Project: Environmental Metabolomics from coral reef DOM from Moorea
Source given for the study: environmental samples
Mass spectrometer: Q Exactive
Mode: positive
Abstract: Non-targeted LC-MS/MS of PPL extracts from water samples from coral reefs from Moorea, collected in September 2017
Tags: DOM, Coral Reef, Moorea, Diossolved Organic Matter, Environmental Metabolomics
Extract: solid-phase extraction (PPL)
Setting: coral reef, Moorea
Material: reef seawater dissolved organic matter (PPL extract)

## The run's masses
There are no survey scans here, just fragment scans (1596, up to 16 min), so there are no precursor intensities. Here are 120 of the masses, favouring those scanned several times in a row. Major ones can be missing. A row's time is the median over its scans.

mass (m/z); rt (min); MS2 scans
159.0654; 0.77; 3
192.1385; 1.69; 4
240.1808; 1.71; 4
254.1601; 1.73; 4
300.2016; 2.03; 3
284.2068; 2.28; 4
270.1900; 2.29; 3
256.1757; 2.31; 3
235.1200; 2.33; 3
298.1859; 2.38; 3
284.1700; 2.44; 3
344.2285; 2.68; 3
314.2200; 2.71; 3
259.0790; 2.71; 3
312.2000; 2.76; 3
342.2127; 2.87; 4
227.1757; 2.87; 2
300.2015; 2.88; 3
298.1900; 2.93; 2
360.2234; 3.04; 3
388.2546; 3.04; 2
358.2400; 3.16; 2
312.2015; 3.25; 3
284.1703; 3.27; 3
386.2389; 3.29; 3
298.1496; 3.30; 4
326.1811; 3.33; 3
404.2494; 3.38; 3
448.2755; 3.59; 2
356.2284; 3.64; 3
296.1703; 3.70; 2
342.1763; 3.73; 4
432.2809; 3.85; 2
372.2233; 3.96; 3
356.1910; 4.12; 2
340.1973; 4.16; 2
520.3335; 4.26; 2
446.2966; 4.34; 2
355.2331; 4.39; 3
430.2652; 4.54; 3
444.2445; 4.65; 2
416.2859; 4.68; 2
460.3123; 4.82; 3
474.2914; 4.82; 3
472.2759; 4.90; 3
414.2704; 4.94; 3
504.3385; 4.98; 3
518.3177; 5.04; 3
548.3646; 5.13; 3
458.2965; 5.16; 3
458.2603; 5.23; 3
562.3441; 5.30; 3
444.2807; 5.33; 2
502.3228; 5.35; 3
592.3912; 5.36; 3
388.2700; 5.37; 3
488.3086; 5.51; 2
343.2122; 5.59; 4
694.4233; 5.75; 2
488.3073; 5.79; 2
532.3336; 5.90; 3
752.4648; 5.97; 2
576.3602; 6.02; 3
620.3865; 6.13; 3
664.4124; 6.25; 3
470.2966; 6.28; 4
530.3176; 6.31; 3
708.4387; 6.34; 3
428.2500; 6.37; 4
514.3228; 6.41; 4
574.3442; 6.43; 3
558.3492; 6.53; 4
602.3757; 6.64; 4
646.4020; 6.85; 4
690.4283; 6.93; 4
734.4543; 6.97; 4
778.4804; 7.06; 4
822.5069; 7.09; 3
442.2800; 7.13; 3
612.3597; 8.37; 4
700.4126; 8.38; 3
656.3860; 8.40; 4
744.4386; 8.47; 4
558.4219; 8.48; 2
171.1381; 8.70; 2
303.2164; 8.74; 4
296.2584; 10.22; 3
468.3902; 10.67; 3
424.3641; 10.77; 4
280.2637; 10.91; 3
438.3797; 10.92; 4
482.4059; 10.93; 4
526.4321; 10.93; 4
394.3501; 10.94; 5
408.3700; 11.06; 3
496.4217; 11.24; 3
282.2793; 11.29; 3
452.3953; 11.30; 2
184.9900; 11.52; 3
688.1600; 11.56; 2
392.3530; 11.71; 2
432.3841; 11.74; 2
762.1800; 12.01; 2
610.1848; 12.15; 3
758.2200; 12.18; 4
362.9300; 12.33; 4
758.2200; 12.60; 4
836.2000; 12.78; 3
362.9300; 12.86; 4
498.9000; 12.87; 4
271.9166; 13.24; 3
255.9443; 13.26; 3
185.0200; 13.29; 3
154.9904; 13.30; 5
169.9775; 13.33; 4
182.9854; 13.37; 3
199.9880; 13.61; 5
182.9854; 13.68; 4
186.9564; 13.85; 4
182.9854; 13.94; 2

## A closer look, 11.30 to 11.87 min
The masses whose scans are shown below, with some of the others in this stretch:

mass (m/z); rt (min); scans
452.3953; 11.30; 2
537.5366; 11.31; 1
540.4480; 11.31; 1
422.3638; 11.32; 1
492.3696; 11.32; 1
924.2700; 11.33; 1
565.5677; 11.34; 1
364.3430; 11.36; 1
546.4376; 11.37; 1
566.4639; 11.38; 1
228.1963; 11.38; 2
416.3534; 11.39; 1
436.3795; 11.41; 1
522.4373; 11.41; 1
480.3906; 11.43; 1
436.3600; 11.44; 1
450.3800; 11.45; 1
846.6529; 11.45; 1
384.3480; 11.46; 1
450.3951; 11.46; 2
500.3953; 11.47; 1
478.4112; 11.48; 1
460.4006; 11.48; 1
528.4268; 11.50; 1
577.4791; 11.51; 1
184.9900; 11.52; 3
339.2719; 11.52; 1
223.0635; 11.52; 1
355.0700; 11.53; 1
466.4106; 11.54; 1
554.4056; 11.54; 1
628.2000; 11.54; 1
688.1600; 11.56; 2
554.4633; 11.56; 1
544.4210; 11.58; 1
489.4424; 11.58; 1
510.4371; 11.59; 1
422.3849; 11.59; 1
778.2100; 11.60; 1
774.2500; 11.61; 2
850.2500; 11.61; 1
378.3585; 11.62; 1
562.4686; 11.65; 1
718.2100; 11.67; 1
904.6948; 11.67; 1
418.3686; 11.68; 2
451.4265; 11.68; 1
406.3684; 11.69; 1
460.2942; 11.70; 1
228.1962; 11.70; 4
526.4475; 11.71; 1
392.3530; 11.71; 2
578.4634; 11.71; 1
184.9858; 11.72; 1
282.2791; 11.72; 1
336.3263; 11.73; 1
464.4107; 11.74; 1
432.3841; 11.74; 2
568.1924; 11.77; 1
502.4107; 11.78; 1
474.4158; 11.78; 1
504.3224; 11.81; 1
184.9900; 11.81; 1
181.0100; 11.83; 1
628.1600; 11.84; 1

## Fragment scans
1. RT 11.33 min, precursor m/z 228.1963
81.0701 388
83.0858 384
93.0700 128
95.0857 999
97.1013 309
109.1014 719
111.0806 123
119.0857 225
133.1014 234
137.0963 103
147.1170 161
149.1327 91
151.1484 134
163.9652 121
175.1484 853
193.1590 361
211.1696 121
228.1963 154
The ion is C13H26NO2+. Class: Fatty Acyls.
Annotated peaks:
- 81.0701 C6H9+
- 83.0858 C6H11+
- 93.0700 C7H9+
- 95.0857 C7H11+
- 97.1013 C7H13+
- 109.1014 C8H13+
- 111.0806 C7H11O+
- 119.0857 C9H11+
- 147.1170 C11H15+
- 149.1327 C11H17+
- 151.1484 C11H19+ (C2H7NO2 lost)
- 175.1484 C13H19+ (2 H2O + NH3 lost)
- 193.1590 C13H21O+ (H2O + NH3 lost)
- 211.1696 C13H23O2+ (NH3 lost)
- 228.1963 precursor

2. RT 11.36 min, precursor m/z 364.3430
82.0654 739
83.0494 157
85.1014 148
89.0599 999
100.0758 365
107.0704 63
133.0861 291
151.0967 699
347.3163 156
The ion is C20H46NO4+. Class: Organooxygen compounds.
Annotated peaks:
- 83.0494 C5H7O+
- 85.1014 C6H13+
- 107.0704 C4H11O3+
- 151.0967 C6H15O4+
- 347.3163 C20H43O4+ (NH3 lost)

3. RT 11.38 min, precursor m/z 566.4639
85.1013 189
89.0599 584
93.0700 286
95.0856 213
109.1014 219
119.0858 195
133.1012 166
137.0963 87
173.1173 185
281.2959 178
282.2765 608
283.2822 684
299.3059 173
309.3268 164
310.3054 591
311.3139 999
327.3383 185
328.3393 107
Tentative composition C30H64NO8+. The call may need more than this one scan.

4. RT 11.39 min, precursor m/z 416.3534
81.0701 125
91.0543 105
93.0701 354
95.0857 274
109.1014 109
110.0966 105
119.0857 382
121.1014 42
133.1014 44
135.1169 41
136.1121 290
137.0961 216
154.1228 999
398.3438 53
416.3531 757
The ion is C27H46NO2+.
Annotated peaks:
- 81.0701 C6H9+
- 91.0543 C7H7+
- 93.0701 C7H9+
- 95.0857 C7H11+
- 109.1014 C8H13+
- 110.0966 C7H12N+
- 119.0857 C9H11+
- 121.1014 C9H13+
- 135.1169 C10H15+
- 136.1121 C9H14N+
- 137.0961 C9H13O+
- 154.1228 C9H16NO+
- 416.3531 precursor

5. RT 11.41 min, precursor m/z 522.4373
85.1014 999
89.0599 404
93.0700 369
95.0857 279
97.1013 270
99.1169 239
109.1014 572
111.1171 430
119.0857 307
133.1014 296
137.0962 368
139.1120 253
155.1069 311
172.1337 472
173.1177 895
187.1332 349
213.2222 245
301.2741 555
The ion is C28H60NO7+.
Annotated peaks:
- 85.1014 C6H13+
- 93.0700 C7H9+
- 95.0857 C7H11+
- 97.1013 C7H13+
- 99.1169 C7H15+
- 109.1014 C8H13+
- 111.1171 C8H15+
- 119.0857 C9H11+
- 137.0962 C9H13O+
- 139.1120 C9H15O+
- 155.1069 C9H15O2+
- 172.1337 C9H18NO2+
- 173.1177 C9H17O3+
- 187.1332 C10H19O3+
- 213.2222 C14H29O+
- 301.2741 C18H37O3+

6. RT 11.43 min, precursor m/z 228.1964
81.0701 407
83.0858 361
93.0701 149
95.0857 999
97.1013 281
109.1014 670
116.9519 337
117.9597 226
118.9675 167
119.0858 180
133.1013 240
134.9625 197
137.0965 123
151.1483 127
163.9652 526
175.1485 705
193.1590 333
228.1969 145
The ion is C13H26NO2+.
Annotated peaks:
- 81.0701 C6H9+
- 83.0858 C6H11+
- 93.0701 C7H9+
- 95.0857 C7H11+
- 97.1013 C7H13+
- 109.1014 C8H13+
- 119.0858 C9H11+
- 151.1483 C11H19+ (C2H7NO2 lost)
- 175.1485 C13H19+ (2 H2O + NH3 lost)
- 193.1590 C13H21O+ (H2O + NH3 lost)
- 228.1969 precursor

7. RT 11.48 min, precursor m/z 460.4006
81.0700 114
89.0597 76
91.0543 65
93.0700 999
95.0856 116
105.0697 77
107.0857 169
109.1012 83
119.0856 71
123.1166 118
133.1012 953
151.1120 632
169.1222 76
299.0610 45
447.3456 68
C26H54NO5+; most likely C26H50O5 as [M+NH4]+. No structure assigned.
Annotated peaks:
- 81.0700 C6H9+
- 91.0543 C7H7+
- 93.0700 C7H9+
- 95.0856 C7H11+
- 105.0697 C8H9+
- 107.0857 C8H11+
- 109.1012 C8H13+
- 119.0856 C9H11+
- 123.1166 C9H15+
- 151.1120 C10H15O+
- 169.1222 C10H17O2+

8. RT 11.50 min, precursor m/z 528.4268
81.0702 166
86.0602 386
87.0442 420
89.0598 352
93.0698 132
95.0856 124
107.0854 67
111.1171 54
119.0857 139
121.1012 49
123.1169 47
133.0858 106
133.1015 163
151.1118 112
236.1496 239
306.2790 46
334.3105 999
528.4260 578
Tentative composition C30H58NO6+.
Annotated peaks:
- 81.0702 C6H9+
- 86.0602 C4H8NO+
- 87.0442 C4H7O2+
- 93.0698 C7H9+
- 95.0856 C7H11+
- 107.0854 C8H11+
- 111.1171 C8H15+
- 119.0857 C9H11+
- 121.1012 C9H13+
- 123.1169 C9H15+
- 151.1118 C10H15O+
- 236.1496 C10H22NO5+
- 306.2790 C20H36NO+
- 334.3105 C22H40NO+
- 528.4260 precursor

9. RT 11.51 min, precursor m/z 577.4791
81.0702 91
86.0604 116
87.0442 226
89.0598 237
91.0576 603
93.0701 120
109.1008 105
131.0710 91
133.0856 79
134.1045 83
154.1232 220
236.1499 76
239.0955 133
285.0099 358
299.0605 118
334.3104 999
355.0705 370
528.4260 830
Low-mass fragments fit 154.1232 C9H16NO+, 109.1008 C8H13+, 93.0701 C7H9+, 89.0598 C4H9O2+, 87.0442 C4H7O2+, 86.0604 C4H8NO+, 81.0702 C6H9+.

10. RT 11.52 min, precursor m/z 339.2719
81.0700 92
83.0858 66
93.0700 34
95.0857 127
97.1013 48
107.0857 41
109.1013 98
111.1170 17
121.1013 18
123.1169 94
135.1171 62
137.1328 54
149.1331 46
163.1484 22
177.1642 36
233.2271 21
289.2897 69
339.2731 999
Formula only (level 4): ion C21H39OS+; adduct uncertain.
Annotated peaks:
- 81.0700 C6H9+
- 83.0858 C6H11+
- 93.0700 C7H9+
- 95.0857 C7H11+
- 97.1013 C7H13+
- 107.0857 C8H11+
- 109.1013 C8H13+
- 111.1170 C8H15+
- 121.1013 C9H13+
- 123.1169 C9H15+
- 135.1171 C10H15+
- 137.1328 C10H17+
- 149.1331 C11H17+
- 163.1484 C12H19+
- 177.1642 C13H21+
- 233.2271 C17H29+
- 289.2897 C21H37+ (H2OS lost)
- 339.2731 precursor

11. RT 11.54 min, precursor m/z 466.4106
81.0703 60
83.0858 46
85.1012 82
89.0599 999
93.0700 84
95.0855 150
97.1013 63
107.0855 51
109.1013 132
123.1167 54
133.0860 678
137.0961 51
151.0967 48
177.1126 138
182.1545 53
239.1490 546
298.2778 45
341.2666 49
C25H56NO6+; most likely C25H52O6 as [M+NH4]+. No structure assigned. Class: Organooxygen compounds.
Annotated peaks:
- 81.0703 C6H9+
- 83.0858 C6H11+
- 85.1012 C6H13+
- 93.0700 C7H9+
- 95.0855 C7H11+
- 97.1013 C7H13+
- 107.0855 C8H11+
- 109.1013 C8H13+
- 123.1167 C9H15+
- 137.0961 C9H13O+
- 151.0967 C6H15O4+
- 182.1545 C11H20NO+
- 239.1490 C10H23O6+
Possible structures for C25H52O6 [M+NH4]+ (probability):
- CCCCCCCCCCCCCCCOCCOCCOCCOCCOCCO: 0.53
- not listed: 0.47

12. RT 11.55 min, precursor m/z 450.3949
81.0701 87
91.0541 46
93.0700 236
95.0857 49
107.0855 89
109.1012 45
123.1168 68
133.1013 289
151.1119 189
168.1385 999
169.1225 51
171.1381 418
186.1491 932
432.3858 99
The ion is C28H52NO3+.
Annotated peaks:
- 81.0701 C6H9+
- 91.0541 C7H7+
- 93.0700 C7H9+
- 95.0857 C7H11+
- 107.0855 C8H11+
- 109.1012 C8H13+
- 123.1168 C9H15+
- 151.1119 C10H15O+
- 168.1385 C10H18NO+
- 169.1225 C10H17O2+
- 171.1381 C10H19O2+
- 186.1491 C10H20NO2+

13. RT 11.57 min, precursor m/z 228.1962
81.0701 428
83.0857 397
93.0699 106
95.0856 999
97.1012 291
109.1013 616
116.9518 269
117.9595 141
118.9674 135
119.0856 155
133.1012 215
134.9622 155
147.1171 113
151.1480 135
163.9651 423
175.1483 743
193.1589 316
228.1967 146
The ion is C13H26NO2+. Class: Fatty Acyls.
Annotated peaks:
- 81.0701 C6H9+
- 83.0857 C6H11+
- 93.0699 C7H9+
- 95.0856 C7H11+
- 97.1012 C7H13+
- 109.1013 C8H13+
- 119.0856 C9H11+
- 147.1171 C11H15+
- 151.1480 C11H19+ (C2H7NO2 lost)
- 175.1483 C13H19+ (2 H2O + NH3 lost)
- 193.1589 C13H21O+ (H2O + NH3 lost)
- 228.1967 precursor

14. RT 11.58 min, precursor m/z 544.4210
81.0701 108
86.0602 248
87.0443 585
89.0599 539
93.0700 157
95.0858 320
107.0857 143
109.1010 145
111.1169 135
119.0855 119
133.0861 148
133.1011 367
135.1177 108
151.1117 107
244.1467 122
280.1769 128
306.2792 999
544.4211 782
Tentative composition C30H58NO7+. The call may need more than this one scan.
Annotated peaks:
- 81.0701 C6H9+
- 87.0443 C4H7O2+
- 93.0700 C7H9+
- 95.0858 C7H11+
- 107.0857 C8H11+
- 109.1010 C8H13+
- 111.1169 C8H15+
- 119.0855 C9H11+
- 135.1177 C10H15+
- 151.1117 C10H15O+
- 244.1467 C16H20O2+•
- 306.2792 C20H36NO+
- 544.4211 precursor

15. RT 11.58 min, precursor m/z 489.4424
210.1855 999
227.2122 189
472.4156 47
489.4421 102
C31H57N2O2+; most likely C31H56N2O2 as [M+H]+. No structure assigned.
Annotated peaks:
- 210.1855 C13H24NO+
- 227.2122 C13H27N2O+
- 472.4156 C31H54NO2+ (NH3 lost)
- 489.4421 precursor

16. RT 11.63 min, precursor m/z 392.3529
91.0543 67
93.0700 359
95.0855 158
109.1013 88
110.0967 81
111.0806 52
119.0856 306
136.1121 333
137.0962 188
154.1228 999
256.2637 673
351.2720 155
The ion is C25H46NO2+.
Annotated peaks:
- 91.0543 C7H7+
- 93.0700 C7H9+
- 95.0855 C7H11+
- 109.1013 C8H13+
- 110.0967 C7H12N+
- 111.0806 C7H11O+
- 119.0856 C9H11+
- 136.1121 C9H14N+
- 137.0962 C9H13O+
- 154.1228 C9H16NO+
- 256.2637 C16H34NO+

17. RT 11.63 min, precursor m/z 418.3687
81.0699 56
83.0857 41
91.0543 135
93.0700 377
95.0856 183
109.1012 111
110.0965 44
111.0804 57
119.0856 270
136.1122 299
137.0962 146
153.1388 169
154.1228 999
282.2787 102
Tentative composition C27H48NO2+.
Annotated peaks:
- 81.0699 C6H9+
- 83.0857 C6H11+
- 91.0543 C7H7+
- 93.0700 C7H9+
- 95.0856 C7H11+
- 109.1012 C8H13+
- 110.0965 C7H12N+
- 111.0804 C7H11O+
- 119.0856 C9H11+
- 136.1122 C9H14N+
- 137.0962 C9H13O+
- 154.1228 C9H16NO+
- 282.2787 C18H36NO+

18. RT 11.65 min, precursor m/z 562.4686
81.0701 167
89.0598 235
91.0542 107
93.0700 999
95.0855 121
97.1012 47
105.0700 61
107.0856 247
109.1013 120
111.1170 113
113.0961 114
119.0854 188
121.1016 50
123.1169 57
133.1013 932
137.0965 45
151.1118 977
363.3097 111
Best formula C31H60O7 as [M+NH4]+; not identified further.
Annotated peaks:
- 81.0701 C6H9+
- 91.0542 C7H7+
- 93.0700 C7H9+
- 95.0855 C7H11+
- 97.1012 C7H13+
- 105.0700 C8H9+
- 107.0856 C8H11+
- 109.1013 C8H13+
- 111.1170 C8H15+
- 113.0961 C7H13O+
- 119.0854 C9H11+
- 121.1016 C9H13+
- 123.1169 C9H15+
- 137.0965 C9H13O+
- 151.1118 C10H15O+
- 363.3097 C20H43O5+

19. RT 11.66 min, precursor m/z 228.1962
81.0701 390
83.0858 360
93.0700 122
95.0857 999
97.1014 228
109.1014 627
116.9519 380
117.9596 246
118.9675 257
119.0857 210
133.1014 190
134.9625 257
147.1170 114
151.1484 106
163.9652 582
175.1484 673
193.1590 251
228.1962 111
The ion is C13H26NO2+.
Annotated peaks:
- 81.0701 C6H9+
- 83.0858 C6H11+
- 93.0700 C7H9+
- 95.0857 C7H11+
- 97.1014 C7H13+
- 109.1014 C8H13+
- 119.0857 C9H11+
- 147.1170 C11H15+
- 151.1484 C11H19+ (C2H7NO2 lost)
- 175.1484 C13H19+ (2 H2O + NH3 lost)
- 193.1590 C13H21O+ (H2O + NH3 lost)
- 228.1962 precursor

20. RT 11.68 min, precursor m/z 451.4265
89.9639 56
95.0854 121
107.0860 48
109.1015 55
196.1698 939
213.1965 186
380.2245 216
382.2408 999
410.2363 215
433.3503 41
Low-mass fragments fit 109.1015 C8H13+, 95.0854 C7H11+.

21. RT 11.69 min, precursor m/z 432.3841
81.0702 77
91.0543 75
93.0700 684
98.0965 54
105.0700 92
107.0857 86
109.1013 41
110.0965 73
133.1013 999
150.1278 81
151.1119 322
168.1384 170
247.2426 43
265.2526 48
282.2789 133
C28H50NO2+; most likely C28H49NO2 as [M+H]+. No structure assigned.
Annotated peaks:
- 81.0702 C6H9+
- 91.0543 C7H7+
- 93.0700 C7H9+
- 98.0965 C6H12N+
- 105.0700 C8H9+
- 107.0857 C8H11+
- 109.1013 C8H13+
- 110.0965 C7H12N+
- 150.1278 C10H16N+
- 151.1119 C10H15O+
- 168.1384 C10H18NO+
- 247.2426 C18H31+
- 265.2526 C18H33O+
- 282.2789 C18H36NO+

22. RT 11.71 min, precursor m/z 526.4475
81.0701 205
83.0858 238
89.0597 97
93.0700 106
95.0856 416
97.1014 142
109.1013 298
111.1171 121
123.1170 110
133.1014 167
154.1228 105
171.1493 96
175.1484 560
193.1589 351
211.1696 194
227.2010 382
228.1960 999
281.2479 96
Tentative composition C31H60NO5+. A better scan would help confirm this.
Annotated peaks:
- 81.0701 C6H9+
- 83.0858 C6H11+
- 93.0700 C7H9+
- 95.0856 C7H11+
- 97.1014 C7H13+
- 109.1013 C8H13+
- 111.1171 C8H15+
- 123.1170 C9H15+
- 154.1228 C9H16NO+
- 175.1484 C13H19+
- 193.1589 C13H21O+
- 211.1696 C13H23O2+
- 227.2010 C14H27O2+
- 228.1960 C13H26NO2+
- 281.2479 C18H33O2+

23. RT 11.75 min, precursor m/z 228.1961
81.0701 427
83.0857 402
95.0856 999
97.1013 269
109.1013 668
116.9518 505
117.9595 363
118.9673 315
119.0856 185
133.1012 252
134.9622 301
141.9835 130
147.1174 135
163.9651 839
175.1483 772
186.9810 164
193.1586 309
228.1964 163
The ion is C13H26NO2+.
Annotated peaks:
- 81.0701 C6H9+
- 83.0857 C6H11+
- 95.0856 C7H11+
- 97.1013 C7H13+
- 109.1013 C8H13+
- 119.0856 C9H11+
- 147.1174 C11H15+
- 175.1483 C13H19+ (2 H2O + NH3 lost)
- 193.1586 C13H21O+ (H2O + NH3 lost)
- 228.1964 precursor

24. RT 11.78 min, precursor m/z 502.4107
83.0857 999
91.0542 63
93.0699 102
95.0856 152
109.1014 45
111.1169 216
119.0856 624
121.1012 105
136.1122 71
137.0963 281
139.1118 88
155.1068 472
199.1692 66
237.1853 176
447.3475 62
Tentative composition C28H56NO6+. This ion alone may not settle the call.
Annotated peaks:
- 83.0857 C6H11+
- 91.0542 C7H7+
- 93.0699 C7H9+
- 95.0856 C7H11+
- 109.1014 C8H13+
- 111.1169 C8H15+
- 119.0856 C9H11+
- 121.1012 C9H13+
- 136.1122 C9H14N+
- 137.0963 C9H13O+
- 139.1118 C9H15O+
- 155.1068 C9H15O2+
- 199.1692 C12H23O2+
- 237.1853 C15H25O2+

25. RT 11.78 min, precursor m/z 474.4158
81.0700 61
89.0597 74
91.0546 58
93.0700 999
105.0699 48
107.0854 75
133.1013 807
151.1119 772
The ion is C27H56NO5+. This ion alone may not settle the call.
Annotated peaks:
- 81.0700 C6H9+
- 91.0546 C7H7+
- 93.0700 C7H9+
- 105.0699 C8H9+
- 107.0854 C8H11+
- 151.1119 C10H15O+

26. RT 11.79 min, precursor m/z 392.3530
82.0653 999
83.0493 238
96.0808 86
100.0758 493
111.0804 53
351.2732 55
Tentative composition C25H46NO2+.
Annotated peaks:
- 82.0653 C5H8N+
- 83.0493 C5H7O+
- 96.0808 C6H10N+
- 100.0758 C5H10NO+
- 111.0804 C7H11O+

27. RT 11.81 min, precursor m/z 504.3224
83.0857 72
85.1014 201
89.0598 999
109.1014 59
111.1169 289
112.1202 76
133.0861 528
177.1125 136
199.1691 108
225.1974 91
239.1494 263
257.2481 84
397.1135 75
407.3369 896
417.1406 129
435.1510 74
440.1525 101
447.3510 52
[M+NH4]+ of C22H46O9S; probably C12-alkyl-5-ethoxy-sulfate, CCCCCCCCCCCCOCCOCCOCCOCCOCCOS(=O)(=O)O or a near isomer. Class: Organic sulfuric acids and derivatives.
Annotated peaks:
- 83.0857 C6H11+
- 85.1014 C6H13+
- 89.0598 C4H9O2+
- 109.1014 C8H13+
- 111.1169 C8H15+
- 199.1691 C12H23O2+
- 239.1494 C10H23O6+
- 257.2481 C16H33O2+
- 407.3369 C22H47O6+ (H3NO3S lost)

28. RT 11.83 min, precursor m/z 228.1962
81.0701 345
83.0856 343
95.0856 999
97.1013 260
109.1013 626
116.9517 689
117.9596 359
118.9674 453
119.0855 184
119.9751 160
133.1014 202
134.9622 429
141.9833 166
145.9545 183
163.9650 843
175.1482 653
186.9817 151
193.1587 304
The ion is C13H26NO2+.
Annotated peaks:
- 81.0701 C6H9+
- 83.0856 C6H11+
- 95.0856 C7H11+
- 97.1013 C7H13+
- 109.1013 C8H13+
- 119.0855 C9H11+
- 175.1482 C13H19+ (2 H2O + NH3 lost)
- 193.1587 C13H21O+ (H2O + NH3 lost)

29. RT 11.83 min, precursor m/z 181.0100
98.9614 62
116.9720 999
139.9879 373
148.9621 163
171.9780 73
Reads as inorganic or metal-containing ion.

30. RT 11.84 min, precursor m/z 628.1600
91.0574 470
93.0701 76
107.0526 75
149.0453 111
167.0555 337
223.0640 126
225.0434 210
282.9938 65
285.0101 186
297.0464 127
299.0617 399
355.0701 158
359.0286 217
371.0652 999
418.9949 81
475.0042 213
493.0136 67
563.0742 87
Reads as siloxane background ion.

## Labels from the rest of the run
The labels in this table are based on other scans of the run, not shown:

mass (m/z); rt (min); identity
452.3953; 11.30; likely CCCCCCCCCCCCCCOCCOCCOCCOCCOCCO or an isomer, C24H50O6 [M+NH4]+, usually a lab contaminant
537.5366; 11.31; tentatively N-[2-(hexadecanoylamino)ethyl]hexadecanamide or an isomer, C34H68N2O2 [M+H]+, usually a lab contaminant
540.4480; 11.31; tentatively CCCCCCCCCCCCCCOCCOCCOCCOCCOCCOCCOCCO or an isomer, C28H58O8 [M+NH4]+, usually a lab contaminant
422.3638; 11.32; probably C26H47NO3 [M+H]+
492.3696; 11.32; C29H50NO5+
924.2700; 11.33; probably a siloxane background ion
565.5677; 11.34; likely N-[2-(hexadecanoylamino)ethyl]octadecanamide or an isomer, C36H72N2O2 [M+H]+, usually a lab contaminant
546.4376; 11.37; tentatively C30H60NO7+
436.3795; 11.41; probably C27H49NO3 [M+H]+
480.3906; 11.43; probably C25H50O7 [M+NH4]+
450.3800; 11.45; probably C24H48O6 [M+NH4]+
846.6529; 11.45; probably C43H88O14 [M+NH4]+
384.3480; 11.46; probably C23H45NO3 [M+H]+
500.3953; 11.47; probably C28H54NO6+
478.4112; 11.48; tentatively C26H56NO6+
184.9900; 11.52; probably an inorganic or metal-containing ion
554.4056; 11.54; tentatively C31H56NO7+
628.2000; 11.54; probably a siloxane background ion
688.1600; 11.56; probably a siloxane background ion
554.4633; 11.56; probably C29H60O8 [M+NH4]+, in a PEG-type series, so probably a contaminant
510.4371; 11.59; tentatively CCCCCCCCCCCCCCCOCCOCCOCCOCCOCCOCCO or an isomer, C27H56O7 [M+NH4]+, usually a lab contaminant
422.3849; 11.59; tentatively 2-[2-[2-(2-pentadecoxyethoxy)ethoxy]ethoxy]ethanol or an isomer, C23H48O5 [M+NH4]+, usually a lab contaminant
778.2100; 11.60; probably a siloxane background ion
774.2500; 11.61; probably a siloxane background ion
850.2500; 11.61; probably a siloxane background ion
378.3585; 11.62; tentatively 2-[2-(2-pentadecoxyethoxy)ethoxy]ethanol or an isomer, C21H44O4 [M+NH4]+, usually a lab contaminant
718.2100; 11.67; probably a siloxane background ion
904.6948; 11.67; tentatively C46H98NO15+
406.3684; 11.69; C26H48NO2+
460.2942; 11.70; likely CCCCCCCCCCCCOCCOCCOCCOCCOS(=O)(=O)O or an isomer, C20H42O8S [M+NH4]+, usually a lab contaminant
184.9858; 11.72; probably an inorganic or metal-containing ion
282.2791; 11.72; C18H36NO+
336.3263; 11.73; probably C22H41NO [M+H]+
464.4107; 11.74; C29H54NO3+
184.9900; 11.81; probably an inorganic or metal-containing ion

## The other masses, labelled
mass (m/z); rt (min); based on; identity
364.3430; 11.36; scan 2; C20H46NO4+, in a PEG-type series, so probably a contaminant
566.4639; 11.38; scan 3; tentatively C30H64NO8+
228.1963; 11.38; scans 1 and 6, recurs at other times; C13H26NO2+ (perhaps background, or a peak's tail)
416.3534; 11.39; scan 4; C27H46NO2+
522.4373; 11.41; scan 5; C28H60NO7+
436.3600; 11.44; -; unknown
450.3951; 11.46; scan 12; C28H52NO3+
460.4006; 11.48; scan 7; probably C26H50O5 [M+NH4]+
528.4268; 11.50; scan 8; tentatively C30H58NO6+
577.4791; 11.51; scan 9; unknown
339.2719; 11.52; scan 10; C21H39OS+
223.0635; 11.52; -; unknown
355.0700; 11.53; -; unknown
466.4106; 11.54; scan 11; probably C25H52O6 [M+NH4]+, in a PEG-type series, so probably a contaminant
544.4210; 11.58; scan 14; tentatively C30H58NO7+
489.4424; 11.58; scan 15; probably C31H56N2O2 [M+H]+
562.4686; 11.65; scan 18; probably C31H60O7 [M+NH4]+
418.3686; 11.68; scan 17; tentatively C27H48NO2+
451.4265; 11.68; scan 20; unknown
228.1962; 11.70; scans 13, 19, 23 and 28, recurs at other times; C13H26NO2+ (perhaps background, or a peak's tail)
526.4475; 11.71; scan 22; tentatively C31H60NO5+
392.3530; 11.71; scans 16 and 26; C25H46NO2+
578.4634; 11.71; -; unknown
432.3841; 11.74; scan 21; probably C28H49NO2 [M+H]+
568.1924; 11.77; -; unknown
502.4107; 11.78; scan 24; tentatively C28H56NO6+
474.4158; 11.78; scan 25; probably C27H56NO5+
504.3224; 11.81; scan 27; likely C12-alkyl-5-ethoxy-sulfate or an isomer, C22H46O9S [M+NH4]+, usually a lab contaminant
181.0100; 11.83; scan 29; probably an inorganic or metal-containing ion
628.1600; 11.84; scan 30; probably a siloxane background ion